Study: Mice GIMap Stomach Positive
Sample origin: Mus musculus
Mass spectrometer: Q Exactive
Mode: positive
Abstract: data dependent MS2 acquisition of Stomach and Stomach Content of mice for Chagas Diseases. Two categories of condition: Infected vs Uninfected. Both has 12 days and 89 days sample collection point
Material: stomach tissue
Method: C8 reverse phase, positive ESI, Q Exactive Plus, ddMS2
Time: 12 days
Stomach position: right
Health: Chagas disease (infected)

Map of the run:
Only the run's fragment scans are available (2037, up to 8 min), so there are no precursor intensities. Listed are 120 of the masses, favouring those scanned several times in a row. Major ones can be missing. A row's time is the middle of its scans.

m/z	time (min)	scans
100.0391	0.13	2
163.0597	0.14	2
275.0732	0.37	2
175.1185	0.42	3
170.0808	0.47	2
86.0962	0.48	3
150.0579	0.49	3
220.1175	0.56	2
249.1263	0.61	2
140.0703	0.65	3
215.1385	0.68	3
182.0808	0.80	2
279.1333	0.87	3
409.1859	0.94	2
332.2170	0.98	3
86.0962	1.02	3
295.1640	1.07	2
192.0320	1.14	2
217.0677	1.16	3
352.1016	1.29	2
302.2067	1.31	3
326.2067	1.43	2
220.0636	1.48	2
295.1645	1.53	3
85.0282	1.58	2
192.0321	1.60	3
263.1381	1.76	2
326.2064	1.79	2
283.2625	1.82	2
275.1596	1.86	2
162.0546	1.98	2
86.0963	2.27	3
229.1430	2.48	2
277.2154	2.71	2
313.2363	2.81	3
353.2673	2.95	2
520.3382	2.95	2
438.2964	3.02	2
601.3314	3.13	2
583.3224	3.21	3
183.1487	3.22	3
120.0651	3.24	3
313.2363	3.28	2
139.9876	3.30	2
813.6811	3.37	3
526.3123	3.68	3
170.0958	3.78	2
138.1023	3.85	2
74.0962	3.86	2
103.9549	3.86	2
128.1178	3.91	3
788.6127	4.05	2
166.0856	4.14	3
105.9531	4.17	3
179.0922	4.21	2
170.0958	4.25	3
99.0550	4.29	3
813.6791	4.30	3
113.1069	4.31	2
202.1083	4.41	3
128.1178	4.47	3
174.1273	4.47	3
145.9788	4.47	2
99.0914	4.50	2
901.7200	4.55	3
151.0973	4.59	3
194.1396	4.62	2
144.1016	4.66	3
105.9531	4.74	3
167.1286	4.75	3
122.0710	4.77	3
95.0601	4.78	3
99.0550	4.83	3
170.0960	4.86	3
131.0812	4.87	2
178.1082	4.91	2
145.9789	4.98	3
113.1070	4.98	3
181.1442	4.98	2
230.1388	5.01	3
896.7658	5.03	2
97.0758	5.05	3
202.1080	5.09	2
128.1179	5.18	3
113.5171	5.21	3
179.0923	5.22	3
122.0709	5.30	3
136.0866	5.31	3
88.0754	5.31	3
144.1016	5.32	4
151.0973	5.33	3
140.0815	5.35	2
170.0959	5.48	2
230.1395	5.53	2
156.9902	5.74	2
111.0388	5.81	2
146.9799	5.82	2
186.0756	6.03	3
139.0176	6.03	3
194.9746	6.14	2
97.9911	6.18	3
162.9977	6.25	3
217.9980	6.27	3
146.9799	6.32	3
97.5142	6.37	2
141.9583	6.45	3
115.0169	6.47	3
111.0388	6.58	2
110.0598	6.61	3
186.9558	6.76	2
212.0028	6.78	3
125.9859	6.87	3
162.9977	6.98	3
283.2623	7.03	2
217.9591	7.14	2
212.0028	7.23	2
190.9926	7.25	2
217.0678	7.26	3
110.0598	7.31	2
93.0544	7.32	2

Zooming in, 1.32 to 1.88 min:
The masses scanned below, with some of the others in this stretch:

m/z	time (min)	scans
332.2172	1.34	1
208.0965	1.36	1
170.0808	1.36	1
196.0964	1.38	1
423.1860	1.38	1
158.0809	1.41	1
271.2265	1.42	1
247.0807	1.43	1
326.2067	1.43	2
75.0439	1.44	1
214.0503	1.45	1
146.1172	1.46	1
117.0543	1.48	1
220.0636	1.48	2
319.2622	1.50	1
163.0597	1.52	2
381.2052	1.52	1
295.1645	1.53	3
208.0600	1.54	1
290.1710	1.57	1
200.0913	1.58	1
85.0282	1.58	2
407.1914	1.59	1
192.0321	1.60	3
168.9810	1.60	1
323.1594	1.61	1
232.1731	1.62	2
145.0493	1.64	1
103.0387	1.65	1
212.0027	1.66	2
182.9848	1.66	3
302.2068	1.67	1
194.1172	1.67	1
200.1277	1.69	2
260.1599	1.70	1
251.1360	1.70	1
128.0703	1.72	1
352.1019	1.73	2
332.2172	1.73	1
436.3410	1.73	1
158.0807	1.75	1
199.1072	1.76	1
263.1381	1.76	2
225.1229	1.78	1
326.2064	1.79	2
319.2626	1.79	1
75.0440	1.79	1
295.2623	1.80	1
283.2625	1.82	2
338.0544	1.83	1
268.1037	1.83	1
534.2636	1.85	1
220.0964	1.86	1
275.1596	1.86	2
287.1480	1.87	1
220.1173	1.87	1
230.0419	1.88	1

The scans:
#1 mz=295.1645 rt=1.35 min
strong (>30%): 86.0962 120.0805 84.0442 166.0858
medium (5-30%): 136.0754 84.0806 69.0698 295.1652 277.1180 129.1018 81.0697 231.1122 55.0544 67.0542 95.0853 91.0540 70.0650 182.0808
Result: Ion C15H23N2O4+, likely [M+H]+ of C15H22N2O4; structure open. Confidence 0.94.
Peak formulas, by exact mass: 295.1652: C15H23N2O4+ precursor | 231.1122: C13H15N2O2+ | 182.0808: C9H12NO3+ | 166.0858: C9H12NO2+ | 136.0754: C8H10NO+ | 129.1018: C6H13N2O+ | 120.0805: C8H10N+ | 95.0853: C7H11+ | 91.0540: C7H7+ | 86.0962: C5H12N+ | 84.0806: C5H10N+ | 84.0442: C4H6NO+ | 81.0697: C6H9+ | 70.0650: C4H8N+ | 69.0698: C5H9+ | 67.0542: C5H7+ | 55.0544: C4H7+
Structure candidates for C15H22N2O4 [M+H]+, most likely first: H-Leu-Tyr-OH, CC(C)CC(N)C(=O)NC(Cc1ccc(O)cc1)C(=O)O (19%) | Ile-Tyr, CCC(C)C(N)C(=O)NC(Cc1ccc(O)cc1)C(=O)O (6%) | not listed (75%)

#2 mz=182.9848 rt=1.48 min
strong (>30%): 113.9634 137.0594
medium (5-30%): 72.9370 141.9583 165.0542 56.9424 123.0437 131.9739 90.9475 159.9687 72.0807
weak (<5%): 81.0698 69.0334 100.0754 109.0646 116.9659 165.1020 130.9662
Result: Reads as inorganic or metal-containing ion. Confidence 0.80.

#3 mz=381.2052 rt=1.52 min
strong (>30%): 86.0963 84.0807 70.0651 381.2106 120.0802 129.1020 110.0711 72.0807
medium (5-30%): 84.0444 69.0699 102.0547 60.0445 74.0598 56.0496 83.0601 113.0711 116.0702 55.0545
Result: Low-mass fragments fit 129.1020 C6H13N2O+, 120.0802 C8H10N+, 116.0702 C5H10NO2+, 113.0711 C5H9N2O+, 110.0711 C5H8N3+, 102.0547 C4H8NO2+, 86.0963 C5H12N+, 84.0807 C5H10N+, 84.0444 C4H6NO+, 83.0601 C4H7N2+, 74.0598 C3H8NO+, 72.0807 C4H10N+, 70.0651 C4H8N+, 69.0699 C5H9+, 60.0445 C2H6NO+, 56.0496 C3H6N+, 55.0545 C4H7+. Often a marker: 120.0802 (phenylalanine immonium), 110.0711 (histidine immonium), 86.0963 (leucine or isoleucine immonium); isomers are possible. No confident formula. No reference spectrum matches.

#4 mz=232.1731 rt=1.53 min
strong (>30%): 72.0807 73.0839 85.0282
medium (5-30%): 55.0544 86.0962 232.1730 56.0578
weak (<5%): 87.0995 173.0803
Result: Ion C11H23N2O3+, likely [M+H]+ of C11H22N2O3; structure open. Confidence 0.93. Class: Carboxylic acids and derivatives. What was isolated is the M+1 isotope of that ion.

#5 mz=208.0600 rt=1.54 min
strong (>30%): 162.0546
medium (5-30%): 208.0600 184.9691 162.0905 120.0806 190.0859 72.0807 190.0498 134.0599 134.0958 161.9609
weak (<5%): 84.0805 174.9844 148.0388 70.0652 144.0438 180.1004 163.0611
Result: Ion C10H10NO4+, likely [M+H]+ of C10H9NO4; structure open. Confidence 0.93.
Peak formulas, by exact mass: 208.0600: C10H10NO4+ precursor | 190.0498: C10H8NO3+ | 162.0546: C9H8NO2+ | 148.0388: C8H6NO2+ | 134.0599: C8H8NO+ | 120.0806: C8H10N+
Structure candidates for C10H9NO4 [M+H]+, most likely first: 2-(6-hydroxy-2-oxo-1,3-dihydroindol-3-yl)acetic acid, O=C(O)CC1C(=O)Nc2cc(O)ccc21 (15%) | 2-(5-hydroxy-2-oxo-1,3-dihydroindol-3-yl)acetic acid, O=C(O)CC1C(=O)Nc2ccc(O)cc21 (in silico) (7%) | 2-(7-hydroxy-2-oxo-1,3-dihydroindol-3-yl)acetic acid, O=C(O)CC1C(=O)Nc2c(O)cccc21 (4%) | not listed (74%)

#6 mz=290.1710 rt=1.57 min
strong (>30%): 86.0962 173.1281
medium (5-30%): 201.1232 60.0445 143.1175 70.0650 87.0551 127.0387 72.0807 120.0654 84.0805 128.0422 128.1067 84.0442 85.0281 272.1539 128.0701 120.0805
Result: Ion C12H24N3O5+, likely [M+H]+ of C12H23N3O5; structure open. Confidence 0.96.
Peak formulas, by exact mass: 201.1232: C9H17N2O3+ | 173.1281: C8H17N2O2+ | 143.1175: C7H15N2O+ | 128.1067: C7H14NO+ | 128.0701: C6H10NO2+ | 127.0387: C6H7O3+ | 120.0805: C8H10N+ | 120.0654: C4H10NO3+ | 87.0551: C3H7N2O+ | 86.0962: C5H12N+ | 85.0281: C4H5O2+ | 84.0805: C5H10N+ | 84.0442: C4H6NO+ | 72.0807: C4H10N+ | 70.0650: C4H8N+ | 60.0445: C2H6NO+
Structure candidates for C12H23N3O5 [M+H]+, most likely first: Leu-Ser-Ala, CC(C)CC(N)C(=O)NC(CO)C(=O)NC(C)C(=O)O (16%) | Ile-Ser-Ala, CCC(C)C(N)C(=O)NC(CO)C(=O)NC(C)C(=O)O (5%) | not listed (79%)

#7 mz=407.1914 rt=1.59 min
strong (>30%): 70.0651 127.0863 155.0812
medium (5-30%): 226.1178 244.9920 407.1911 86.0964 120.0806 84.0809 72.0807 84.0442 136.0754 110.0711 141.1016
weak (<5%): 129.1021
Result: Ion formula C19H27N4O6+; adduct and structure open. Another ion of the same compound would help confirm this. Confidence 0.91.
Peak formulas, by exact mass: 407.1911: C19H27N4O6+ precursor | 226.1178: C10H16N3O3+ | 155.0812: C7H11N2O2+ | 141.1016: C7H13N2O+ | 136.0754: C8H10NO+ | 129.1021: C6H13N2O+ | 127.0863: C6H11N2O+ | 120.0806: C8H10N+ | 110.0711: C5H8N3+ | 86.0964: C5H12N+ | 84.0809: C5H10N+ | 84.0442: C4H6NO+ | 72.0807: C4H10N+ | 70.0651: C4H8N+

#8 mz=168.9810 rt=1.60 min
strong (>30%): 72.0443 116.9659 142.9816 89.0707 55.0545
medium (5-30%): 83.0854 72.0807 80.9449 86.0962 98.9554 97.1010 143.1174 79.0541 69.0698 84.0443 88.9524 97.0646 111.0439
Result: No confident formula. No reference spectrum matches.

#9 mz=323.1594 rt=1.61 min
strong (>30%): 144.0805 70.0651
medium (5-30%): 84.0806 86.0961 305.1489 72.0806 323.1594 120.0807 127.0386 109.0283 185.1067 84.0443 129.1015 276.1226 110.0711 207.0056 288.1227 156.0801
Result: Ion C16H23N2O5+, likely [M+H]+ of C16H22N2O5; structure open. Confidence 0.97.
Peak formulas, by exact mass: 323.1594: C16H23N2O5+ precursor | 305.1489: C16H21N2O4+ | 288.1227: C16H18NO4+ | 276.1226: C15H18NO4+ | 185.1067: C12H13N2+ | 156.0801: C11H10N+ | 144.0805: C10H10N+ | 129.1015: C6H13N2O+ | 127.0386: C6H7O3+ | 120.0807: C8H10N+ | 109.0283: C6H5O2+ | 86.0961: C5H12N+ | 84.0806: C5H10N+ | 84.0443: C4H6NO+ | 72.0806: C4H10N+ | 70.0651: C4H8N+

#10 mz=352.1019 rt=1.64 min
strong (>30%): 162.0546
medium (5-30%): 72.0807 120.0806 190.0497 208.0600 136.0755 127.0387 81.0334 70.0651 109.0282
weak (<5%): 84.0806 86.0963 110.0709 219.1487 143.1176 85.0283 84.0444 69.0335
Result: Ion formula C16H18NO8+; adduct and structure open. Confidence 0.99.
Peak formulas, by exact mass: 208.0600: C10H10NO4+ | 190.0497: C10H8NO3+ | 162.0546: C9H8NO2+ | 136.0755: C8H10NO+ | 127.0387: C6H7O3+ | 120.0806: C8H10N+ | 109.0282: C6H5O2+ | 86.0963: C5H12N+ | 84.0806: C5H10N+ | 81.0334: C5H5O+ | 72.0807: C4H10N+ | 70.0651: C4H8N+

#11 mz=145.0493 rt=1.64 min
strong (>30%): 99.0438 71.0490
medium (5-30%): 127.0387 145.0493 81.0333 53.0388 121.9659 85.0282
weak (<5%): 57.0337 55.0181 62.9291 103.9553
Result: Ion formula C6H9O4+; adduct and structure open. Possibly formed in the source. Confidence 1.00.
Peak formulas, by exact mass: 145.0493: C6H9O4+ precursor | 127.0387: C6H7O3+ | 99.0438: C5H7O2+ | 85.0282: C4H5O2+ | 81.0333: C5H5O+ | 71.0490: C4H7O+ | 57.0337: C3H5O+ | 53.0388: C4H5+

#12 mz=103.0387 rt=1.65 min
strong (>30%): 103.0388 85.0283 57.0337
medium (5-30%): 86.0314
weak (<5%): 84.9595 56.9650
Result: Tentative composition C4H7O3+. Confidence 0.58.
Peak formulas, by exact mass: 103.0388: C4H7O3+ precursor | 85.0283: C4H5O2+ | 57.0337: C3H5O+

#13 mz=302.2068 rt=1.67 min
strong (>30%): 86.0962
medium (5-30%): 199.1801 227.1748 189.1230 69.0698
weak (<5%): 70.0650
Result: Ion C14H28N3O4+, likely [M+H]+ of C14H27N3O4; structure open. Confidence 0.95.
Peak formulas, by exact mass: 227.1748: C12H23N2O2+ | 199.1801: C11H23N2O+ | 189.1230: C8H17N2O3+ | 86.0962: C5H12N+ | 69.0698: C5H9+

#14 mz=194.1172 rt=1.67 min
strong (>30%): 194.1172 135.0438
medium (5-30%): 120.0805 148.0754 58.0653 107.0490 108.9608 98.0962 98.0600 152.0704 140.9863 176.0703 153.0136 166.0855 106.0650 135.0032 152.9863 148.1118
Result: Ion formula C11H16NO2+; adduct and structure open. Confidence 1.00.
Peak formulas, by exact mass: 194.1172: C11H16NO2+ precursor | 166.0855: C9H12NO2+ | 152.0704: C8H10NO2+ | 148.1118: C10H14N+ | 148.0754: C9H10NO+ | 135.0438: C8H7O2+ | 120.0805: C8H10N+ | 107.0490: C7H7O+ | 106.0650: C7H8N+ | 98.0962: C6H12N+ | 98.0600: C5H8NO+ | 58.0653: C3H8N+
Structure candidates for C11H17NO3 [M+H-H2O]+, most likely first: isoproterenol, CC(C)NCC(O)c1ccc(O)c(O)c1 (20%) | not listed (80%)

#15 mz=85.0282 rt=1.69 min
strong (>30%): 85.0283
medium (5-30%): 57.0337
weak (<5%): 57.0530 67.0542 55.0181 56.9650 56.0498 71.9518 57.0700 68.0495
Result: Ion formula C4H5O2+; adduct and structure open. Possibly formed in the source. Confidence 0.92.
Peak formulas, by exact mass: 85.0283: C4H5O2+ precursor | 57.0337: C3H5O+ | 55.0181: C3H3O+

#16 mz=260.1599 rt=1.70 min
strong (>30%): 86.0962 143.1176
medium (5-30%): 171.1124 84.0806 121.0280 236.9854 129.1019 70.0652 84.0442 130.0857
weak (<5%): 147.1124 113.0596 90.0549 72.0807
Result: Ion C11H22N3O4+, likely [M+H]+ of C11H21N3O4; structure open. Confidence 0.96.
Peak formulas, by exact mass: 171.1124: C8H15N2O2+ | 147.1124: C6H15N2O2+ | 143.1176: C7H15N2O+ | 130.0857: C6H12NO2+ | 129.1019: C6H13N2O+ | 121.0280: C7H5O2+ | 86.0962: C5H12N+ | 84.0806: C5H10N+ | 84.0442: C4H6NO+ | 70.0652: C4H8N+
Structure candidates for C11H21N3O4 [M+H]+, most likely first: Gly-Ile-Ala, CCC(C)C(NC(=O)CN)C(=O)NC(C)C(=O)O (22%) | Gly-Leu-Ala, CC(C)CC(NC(=O)CN)C(=O)NC(C)C(=O)O (6%) | Gly-Ala-Ile, CCC(C)C(NC(=O)C(C)NC(=O)CN)C(=O)O (5%) | not listed (67%)

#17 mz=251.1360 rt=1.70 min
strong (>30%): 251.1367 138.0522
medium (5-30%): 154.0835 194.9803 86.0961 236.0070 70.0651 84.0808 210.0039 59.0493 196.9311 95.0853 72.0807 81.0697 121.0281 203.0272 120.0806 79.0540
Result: Tentatively Leucylproline, CC(C)CC(N)C(=O)N1CCCC1C(=O)O or a related isomer (C11H20N2O3, [M+Na]+). Confidence 0.64.
Peak formulas, by exact mass: 251.1367: C11H20N2NaO3+ precursor | 154.0835: C6H13NNaO2+ | 138.0522: C5H9NNaO2+ | 121.0281: C7H5O2+ | 120.0806: C8H10N+ | 95.0853: C7H11+ | 86.0961: C5H12N+ | 84.0808: C5H10N+ | 81.0697: C6H9+ | 79.0540: C6H7+ | 72.0807: C4H10N+ | 70.0651: C4H8N+ | 59.0493: C3H7O+

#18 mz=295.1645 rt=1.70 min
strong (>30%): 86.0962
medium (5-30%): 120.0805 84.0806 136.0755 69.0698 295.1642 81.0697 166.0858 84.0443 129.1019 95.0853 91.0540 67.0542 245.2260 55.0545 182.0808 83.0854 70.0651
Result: [M+H]+ of C15H22N2O4: H-Leu-Tyr-OH, CC(C)CC(N)C(=O)NC(Cc1ccc(O)cc1)C(=O)O, or an isomer much like it. Confidence 0.91. Class: Carboxylic acids and derivatives.
Peak formulas, by exact mass: 295.1642: C15H23N2O4+ precursor | 182.0808: C9H12NO3+ | 166.0858: C9H12NO2+ | 136.0755: C8H10NO+ | 129.1019: C6H13N2O+ | 120.0805: C8H10N+ | 95.0853: C7H11+ | 91.0540: C7H7+ | 86.0962: C5H12N+ | 84.0806: C5H10N+ | 84.0443: C4H6NO+ | 83.0854: C6H11+ | 81.0697: C6H9+ | 70.0651: C4H8N+ | 69.0698: C5H9+ | 67.0542: C5H7+ | 55.0545: C4H7+
Structure candidates for C15H22N2O4 [M+H]+, most likely first: H-Leu-Tyr-OH, CC(C)CC(N)C(=O)NC(Cc1ccc(O)cc1)C(=O)O (43%) | Ile-Tyr, CCC(C)C(N)C(=O)NC(Cc1ccc(O)cc1)C(=O)O (7%) | not listed (50%)

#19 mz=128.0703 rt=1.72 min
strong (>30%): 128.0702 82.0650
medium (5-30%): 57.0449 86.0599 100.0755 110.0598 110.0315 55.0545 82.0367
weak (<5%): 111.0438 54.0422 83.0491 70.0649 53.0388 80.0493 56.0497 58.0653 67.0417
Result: Ion formula C6H10NO2+; adduct and structure open. Confidence 1.00.
Peak formulas, by exact mass: 128.0702: C6H10NO2+ precursor | 111.0438: C6H7O2+ | 110.0598: C6H8NO+ | 100.0755: C5H10NO+ | 86.0599: C4H8NO+ | 83.0491: C5H7O+ | 82.0650: C5H8N+ | 80.0493: C5H6N+ | 70.0649: C4H8N+ | 56.0497: C3H6N+ | 55.0545: C4H7+ | 53.0388: C4H5+

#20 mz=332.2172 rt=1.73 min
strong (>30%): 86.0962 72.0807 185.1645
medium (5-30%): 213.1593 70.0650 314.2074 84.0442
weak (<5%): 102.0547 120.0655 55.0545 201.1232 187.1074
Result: Ion C15H30N3O5+, likely [M+H]+ of C15H29N3O5; structure open. Confidence 0.98.
Peak formulas, by exact mass: 314.2074: C15H28N3O4+ | 213.1593: C11H21N2O2+ | 185.1645: C10H21N2O+ | 102.0547: C4H8NO2+ | 86.0962: C5H12N+ | 84.0442: C4H6NO+ | 72.0807: C4H10N+ | 70.0650: C4H8N+
Structure candidates for C15H29N3O5 [M+H]+, most likely first: Leu-Val-Thr, CC(C)CC(N)C(=O)NC(C(=O)NC(C(=O)O)C(C)O)C(C)C (9%) | Ile-Val-Thr, CCC(C)C(N)C(=O)NC(C(=O)NC(C(=O)O)C(C)O)C(C)C (3%) | not listed (88%)

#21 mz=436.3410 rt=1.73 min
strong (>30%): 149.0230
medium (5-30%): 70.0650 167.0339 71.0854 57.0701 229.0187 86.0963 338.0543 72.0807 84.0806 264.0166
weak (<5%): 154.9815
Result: Ion C26H46NO4+, likely [M+NH4]+ of C26H42O4; structure open. Confidence 0.98.
Peak formulas, by exact mass: 167.0339: C8H7O4+ | 149.0230: C8H5O3+ | 71.0854: C5H11+ | 57.0701: C4H9+

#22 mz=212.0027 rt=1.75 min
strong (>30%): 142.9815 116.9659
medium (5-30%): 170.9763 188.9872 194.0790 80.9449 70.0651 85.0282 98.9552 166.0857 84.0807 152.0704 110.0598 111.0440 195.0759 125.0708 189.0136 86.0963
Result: Low-mass fragments fit 85.0282 C4H5O2+. No confident formula. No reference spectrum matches.

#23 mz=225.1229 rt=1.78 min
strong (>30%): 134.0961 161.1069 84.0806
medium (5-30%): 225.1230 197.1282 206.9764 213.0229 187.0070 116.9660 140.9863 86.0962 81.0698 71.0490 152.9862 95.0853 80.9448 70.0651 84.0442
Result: Ion formula C11H17N2O3+; adduct and structure open. Confidence 0.96.
Peak formulas, by exact mass: 225.1230: C11H17N2O3+ precursor | 197.1282: C10H17N2O2+ | 161.1069: C10H13N2+ | 134.0961: C9H12N+ | 95.0853: C7H11+ | 86.0962: C5H12N+ | 84.0806: C5H10N+ | 84.0442: C4H6NO+ | 81.0698: C6H9+ | 71.0490: C4H7O+ | 70.0651: C4H8N+

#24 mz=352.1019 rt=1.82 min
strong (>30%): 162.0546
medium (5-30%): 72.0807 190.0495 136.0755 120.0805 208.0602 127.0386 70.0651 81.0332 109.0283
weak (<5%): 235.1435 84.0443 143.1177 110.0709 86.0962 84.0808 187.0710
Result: Ion formula C16H18NO8+; adduct and structure open. Confidence 0.99.
Peak formulas, by exact mass: 208.0602: C10H10NO4+ | 190.0495: C10H8NO3+ | 162.0546: C9H8NO2+ | 136.0755: C8H10NO+ | 127.0386: C6H7O3+ | 120.0805: C8H10N+ | 109.0283: C6H5O2+ | 84.0443: C4H6NO+ | 81.0332: C5H5O+ | 72.0807: C4H10N+ | 70.0651: C4H8N+

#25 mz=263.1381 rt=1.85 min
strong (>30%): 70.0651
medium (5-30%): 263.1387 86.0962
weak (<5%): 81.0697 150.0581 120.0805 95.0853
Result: [M+H]+ of C14H18N2O3; probably Prolylyphenylalanine, O=C(O)C(Cc1ccccc1)NC(=O)C1CCCN1 or a near isomer. Confidence 0.77.
Peak formulas, by exact mass: 263.1387: C14H19N2O3+ precursor | 86.0962: C5H12N+ | 81.0697: C6H9+ | 70.0651: C4H8N+

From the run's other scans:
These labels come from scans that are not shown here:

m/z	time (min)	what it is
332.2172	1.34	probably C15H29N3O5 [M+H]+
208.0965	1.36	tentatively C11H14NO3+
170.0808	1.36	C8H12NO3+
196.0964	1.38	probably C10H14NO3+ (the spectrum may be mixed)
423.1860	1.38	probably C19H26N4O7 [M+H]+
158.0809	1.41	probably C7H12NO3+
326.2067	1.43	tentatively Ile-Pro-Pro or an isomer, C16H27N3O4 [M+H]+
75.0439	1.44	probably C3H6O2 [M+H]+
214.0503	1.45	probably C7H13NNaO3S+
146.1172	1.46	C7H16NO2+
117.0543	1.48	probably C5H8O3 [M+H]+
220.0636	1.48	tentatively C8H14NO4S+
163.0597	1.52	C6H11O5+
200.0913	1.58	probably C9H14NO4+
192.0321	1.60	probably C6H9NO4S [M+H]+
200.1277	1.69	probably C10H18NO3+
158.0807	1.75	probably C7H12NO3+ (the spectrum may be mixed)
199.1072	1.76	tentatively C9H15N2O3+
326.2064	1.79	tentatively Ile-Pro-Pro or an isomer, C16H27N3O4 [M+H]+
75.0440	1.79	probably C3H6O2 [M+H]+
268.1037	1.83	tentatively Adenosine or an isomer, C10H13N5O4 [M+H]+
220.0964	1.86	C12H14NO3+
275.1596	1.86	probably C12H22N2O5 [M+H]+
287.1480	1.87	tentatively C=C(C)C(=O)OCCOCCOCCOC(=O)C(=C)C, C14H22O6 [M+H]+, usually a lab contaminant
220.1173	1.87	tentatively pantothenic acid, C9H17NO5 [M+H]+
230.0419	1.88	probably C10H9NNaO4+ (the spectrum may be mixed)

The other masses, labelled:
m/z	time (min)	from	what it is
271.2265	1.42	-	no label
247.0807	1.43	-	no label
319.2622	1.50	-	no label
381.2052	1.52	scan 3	no label
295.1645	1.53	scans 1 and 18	H-Leu-Tyr-OH or an isomer, C15H22N2O4 [M+H]+
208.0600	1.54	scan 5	probably C10H9NO4 [M+H]+
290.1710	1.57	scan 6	probably C12H23N3O5 [M+H]+
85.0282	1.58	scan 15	C4H5O2+
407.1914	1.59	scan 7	probably C19H27N4O6+
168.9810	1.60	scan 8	no label
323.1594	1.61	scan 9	probably C16H22N2O5 [M+H]+
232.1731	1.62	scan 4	perhaps an isotope peak of C11H23N2O3+
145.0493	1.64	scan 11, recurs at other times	C6H9O4+ (perhaps background, or a peak's tail)
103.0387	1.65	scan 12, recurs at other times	tentatively C4H7O3+ (perhaps background, or a peak's tail)
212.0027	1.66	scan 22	no label
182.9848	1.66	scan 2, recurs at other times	probably an inorganic or metal-containing ion (perhaps background, or a peak's tail)
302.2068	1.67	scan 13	probably C14H27N3O4 [M+H]+
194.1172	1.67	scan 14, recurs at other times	C11H16NO2+ (perhaps background, or a peak's tail)
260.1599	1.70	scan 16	probably C11H21N3O4 [M+H]+
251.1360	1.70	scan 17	tentatively Leucylproline or an isomer, C11H20N2O3 [M+Na]+
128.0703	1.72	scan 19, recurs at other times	C6H10NO2+ (perhaps background, or a peak's tail)
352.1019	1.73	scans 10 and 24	C16H18NO8+
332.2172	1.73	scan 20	probably C15H29N3O5 [M+H]+
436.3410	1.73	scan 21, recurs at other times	probably C26H42O4 [M+NH4]+ (perhaps background, or a peak's tail)
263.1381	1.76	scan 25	likely Prolylyphenylalanine or an isomer, C14H18N2O3 [M+H]+
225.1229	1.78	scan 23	C11H17N2O3+
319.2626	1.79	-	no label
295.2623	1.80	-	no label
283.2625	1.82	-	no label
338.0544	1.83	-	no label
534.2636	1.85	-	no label